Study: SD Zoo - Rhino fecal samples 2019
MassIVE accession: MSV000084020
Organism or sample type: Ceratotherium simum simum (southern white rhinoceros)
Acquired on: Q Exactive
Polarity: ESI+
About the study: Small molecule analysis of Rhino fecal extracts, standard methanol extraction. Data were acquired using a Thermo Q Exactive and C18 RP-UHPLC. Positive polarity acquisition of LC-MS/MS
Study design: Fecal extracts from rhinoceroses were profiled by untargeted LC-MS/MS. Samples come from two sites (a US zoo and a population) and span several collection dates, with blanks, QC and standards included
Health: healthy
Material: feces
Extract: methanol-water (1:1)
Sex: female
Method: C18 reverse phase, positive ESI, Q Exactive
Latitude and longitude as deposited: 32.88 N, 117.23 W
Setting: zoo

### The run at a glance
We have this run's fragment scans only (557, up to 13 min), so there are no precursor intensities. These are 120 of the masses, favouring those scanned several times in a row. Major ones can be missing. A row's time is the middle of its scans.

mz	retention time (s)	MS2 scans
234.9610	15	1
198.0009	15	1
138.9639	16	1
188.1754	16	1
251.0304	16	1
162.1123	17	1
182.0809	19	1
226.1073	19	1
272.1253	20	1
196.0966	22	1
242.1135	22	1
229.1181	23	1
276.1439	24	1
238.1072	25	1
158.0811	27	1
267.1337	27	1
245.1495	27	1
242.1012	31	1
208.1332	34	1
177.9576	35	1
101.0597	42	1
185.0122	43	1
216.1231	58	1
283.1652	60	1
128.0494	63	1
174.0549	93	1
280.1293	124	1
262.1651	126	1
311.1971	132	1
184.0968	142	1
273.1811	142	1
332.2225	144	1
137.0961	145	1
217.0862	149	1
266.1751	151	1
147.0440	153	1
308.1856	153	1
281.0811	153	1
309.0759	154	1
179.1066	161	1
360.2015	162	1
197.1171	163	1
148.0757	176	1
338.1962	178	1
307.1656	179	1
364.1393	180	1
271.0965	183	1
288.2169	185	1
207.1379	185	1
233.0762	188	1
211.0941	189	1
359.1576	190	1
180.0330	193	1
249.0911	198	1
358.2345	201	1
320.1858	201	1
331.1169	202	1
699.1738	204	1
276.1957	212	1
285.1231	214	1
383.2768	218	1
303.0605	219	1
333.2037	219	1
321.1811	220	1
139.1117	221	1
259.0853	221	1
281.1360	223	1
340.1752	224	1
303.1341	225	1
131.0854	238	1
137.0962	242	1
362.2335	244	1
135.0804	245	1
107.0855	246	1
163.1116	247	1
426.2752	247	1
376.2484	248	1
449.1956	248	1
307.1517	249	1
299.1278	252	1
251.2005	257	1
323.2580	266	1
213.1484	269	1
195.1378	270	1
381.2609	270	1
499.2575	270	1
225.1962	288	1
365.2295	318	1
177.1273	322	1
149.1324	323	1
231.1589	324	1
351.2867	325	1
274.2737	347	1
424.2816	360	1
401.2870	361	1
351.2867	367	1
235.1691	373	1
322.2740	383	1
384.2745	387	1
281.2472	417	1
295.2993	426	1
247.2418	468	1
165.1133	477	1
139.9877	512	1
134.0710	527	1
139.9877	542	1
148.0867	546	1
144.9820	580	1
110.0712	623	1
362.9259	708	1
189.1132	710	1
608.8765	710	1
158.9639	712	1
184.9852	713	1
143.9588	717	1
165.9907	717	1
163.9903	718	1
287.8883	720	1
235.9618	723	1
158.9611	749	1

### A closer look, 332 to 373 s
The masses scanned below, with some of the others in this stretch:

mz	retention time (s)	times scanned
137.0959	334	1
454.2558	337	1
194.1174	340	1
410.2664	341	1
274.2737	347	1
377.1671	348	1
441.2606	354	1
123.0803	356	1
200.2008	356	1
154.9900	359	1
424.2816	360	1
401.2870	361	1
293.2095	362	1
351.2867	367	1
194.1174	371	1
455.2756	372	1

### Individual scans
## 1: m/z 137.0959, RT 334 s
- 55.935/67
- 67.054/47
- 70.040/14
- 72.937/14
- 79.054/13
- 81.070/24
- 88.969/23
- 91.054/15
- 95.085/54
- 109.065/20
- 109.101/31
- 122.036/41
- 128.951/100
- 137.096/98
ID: The ion is C9H13O+.

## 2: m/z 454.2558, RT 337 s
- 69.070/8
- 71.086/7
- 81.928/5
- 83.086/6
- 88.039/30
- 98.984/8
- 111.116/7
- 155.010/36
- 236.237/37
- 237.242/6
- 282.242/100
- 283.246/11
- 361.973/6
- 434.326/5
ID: A weak lead: LPS O-14:1, C20H40NO8P, [M+H]+. (p = 0.80).
Peaks:
- m/z 282.242 C17H32NO2+
- m/z 236.237 C16H30N+
- m/z 155.010 C3H8O5P+
- m/z 111.116 C8H15+
- m/z 98.984 H4O4P+
- m/z 88.039 C3H6NO2+
- m/z 83.086 C6H11+
- m/z 71.086 C5H11+
- m/z 69.070 C5H9+

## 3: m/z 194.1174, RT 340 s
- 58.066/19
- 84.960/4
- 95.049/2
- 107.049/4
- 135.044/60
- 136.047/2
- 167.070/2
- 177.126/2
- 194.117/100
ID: Tentatively (4-carboxyphenyl)methyl-trimethylazanium, C[N+](C)(C)Cc1ccc(C(=O)O)cc1 (C11H16NO2, [M]+). (p = 0.57).
Peaks:
- m/z 194.117 precursor
- m/z 135.044 C8H7O2+ (C3H9N lost)
- m/z 107.049 C7H7O+ (C4H9NO lost)
- m/z 58.066 C3H8N+
Structure candidates for C11H16NO2 [M]+, most likely first:
- (4-carboxyphenyl)methyl-trimethylazanium, C[N+](C)(C)Cc1ccc(C(=O)O)cc1, p=0.57
- (3-carboxyphenyl)methyl-trimethylazanium, C[N+](C)(C)Cc1cccc(C(=O)O)c1, p=0.06
- none of these, p=0.37

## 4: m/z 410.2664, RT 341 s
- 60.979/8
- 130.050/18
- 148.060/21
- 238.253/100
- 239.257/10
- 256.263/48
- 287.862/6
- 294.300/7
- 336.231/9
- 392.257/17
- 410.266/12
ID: Likely the lipid LPE O-14:1 (C19H40NO6P, [M+H]+). (p = 0.89).
Peaks:
- m/z 410.266 precursor
- m/z 336.231 C16H35NO4P+ (C3H6O2 lost)
- m/z 256.263 C16H34NO+
- m/z 238.253 C16H32N+
- m/z 130.050 C5H8NO3+

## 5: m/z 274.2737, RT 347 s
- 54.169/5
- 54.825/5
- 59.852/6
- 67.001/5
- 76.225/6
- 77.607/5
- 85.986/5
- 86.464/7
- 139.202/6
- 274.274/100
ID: The ion is C16H36NO2+. A better scan would help confirm this.

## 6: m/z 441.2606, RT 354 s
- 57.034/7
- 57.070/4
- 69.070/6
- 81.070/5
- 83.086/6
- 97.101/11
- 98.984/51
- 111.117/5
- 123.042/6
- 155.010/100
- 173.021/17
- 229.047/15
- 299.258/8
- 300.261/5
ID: A weak lead: LPG O-14:1, C20H41O8P, [M+H]+. (p = 0.64).
Peaks:
- m/z 299.258 C18H35O3+
- m/z 229.047 C6H14O7P+
- m/z 173.021 C3H10O6P+
- m/z 155.010 C3H8O5P+
- m/z 111.117 C8H15+
- m/z 98.984 H4O4P+
- m/z 97.101 C7H13+
- m/z 83.086 C6H11+
- m/z 81.070 C6H9+
- m/z 69.070 C5H9+
- m/z 57.070 C4H9+
- m/z 57.034 C3H5O+

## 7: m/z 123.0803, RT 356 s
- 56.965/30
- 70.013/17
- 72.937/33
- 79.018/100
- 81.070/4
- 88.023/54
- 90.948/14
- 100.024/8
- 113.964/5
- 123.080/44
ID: Likely formula C8H10O ([M+H]+, ion C8H11O+). Some main peaks are unassigned, so the spectrum may be mixed.

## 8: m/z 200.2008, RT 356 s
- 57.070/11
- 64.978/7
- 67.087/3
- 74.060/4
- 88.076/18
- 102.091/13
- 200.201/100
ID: Likely Dodecanamide, CCCCCCCCCCCC(N)=O or a close isomer (C12H25NO, [M+H]+). (p = 0.79).
Peaks:
- m/z 200.201 precursor
- m/z 102.091 C5H12NO+ (C7H14 lost)
- m/z 88.076 C4H10NO+
- m/z 74.060 C3H8NO+
- m/z 57.070 C4H9+

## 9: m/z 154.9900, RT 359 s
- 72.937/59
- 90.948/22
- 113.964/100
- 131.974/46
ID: Likely inorganic or metal-containing ion. (p = 0.80)

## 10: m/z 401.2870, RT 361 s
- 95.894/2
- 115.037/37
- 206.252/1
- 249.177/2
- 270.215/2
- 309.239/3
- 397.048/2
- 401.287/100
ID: Likely formula C20H42O6 ([M+Na]+, ion C20H42NaO6+). A better scan would help confirm this. (p = 0.80).
Peaks:
- m/z 401.287 precursor
- m/z 309.239 C17H34NaO3+ (C3H8O3 lost)
- m/z 115.037 C3H8NaO3+

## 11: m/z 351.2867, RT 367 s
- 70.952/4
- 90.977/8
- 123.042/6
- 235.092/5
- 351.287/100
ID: Ion formula probably C20H40NaO3+.

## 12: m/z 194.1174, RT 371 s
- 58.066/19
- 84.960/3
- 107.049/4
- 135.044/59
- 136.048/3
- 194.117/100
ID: Tentatively (4-carboxyphenyl)methyl-trimethylazanium, C[N+](C)(C)Cc1ccc(C(=O)O)cc1 (C11H16NO2, [M]+). (p = 0.57).
Peaks:
- m/z 194.117 precursor
- m/z 135.044 C8H7O2+ (C3H9N lost)
- m/z 107.049 C7H7O+ (C4H9NO lost)
- m/z 58.066 C3H8N+
Structure candidates for C11H16NO2 [M]+, most likely first:
- (4-carboxyphenyl)methyl-trimethylazanium, C[N+](C)(C)Cc1ccc(C(=O)O)cc1, p=0.57
- (3-carboxyphenyl)methyl-trimethylazanium, C[N+](C)(C)Cc1cccc(C(=O)O)c1, p=0.06
- none of these, p=0.37

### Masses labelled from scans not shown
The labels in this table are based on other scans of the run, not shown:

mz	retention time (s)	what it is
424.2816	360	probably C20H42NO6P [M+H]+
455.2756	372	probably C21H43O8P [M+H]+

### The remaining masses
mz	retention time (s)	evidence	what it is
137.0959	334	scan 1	probably C9H13O+
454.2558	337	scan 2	tentatively LPS O-14:1, C20H40NO8P [M+H]+
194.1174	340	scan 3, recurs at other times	tentatively (4-carboxyphenyl)methyl-trimethylazanium, C11H16NO2 [M]+, usually a lab contaminant (perhaps background, or a peak's tail)
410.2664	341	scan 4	likely LPE O-14:1, C19H40NO6P [M+H]+
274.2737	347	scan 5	probably C16H36NO2+
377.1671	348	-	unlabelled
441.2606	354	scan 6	tentatively LPG O-14:1, C20H41O8P [M+H]+
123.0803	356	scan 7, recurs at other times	probably C8H10O [M+H]+ (the spectrum may be mixed) (perhaps background, or a peak's tail)
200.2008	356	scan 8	likely Dodecanamide or an isomer, C12H25NO [M+H]+, usually a lab contaminant
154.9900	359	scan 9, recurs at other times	probably an inorganic or metal-containing ion (perhaps background, or a peak's tail)
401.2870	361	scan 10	probably C20H42O6 [M+Na]+
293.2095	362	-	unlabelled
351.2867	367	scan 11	tentatively C20H40NaO3+
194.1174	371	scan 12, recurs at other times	tentatively (4-carboxyphenyl)methyl-trimethylazanium, C11H16NO2 [M]+, usually a lab contaminant (perhaps background, or a peak's tail)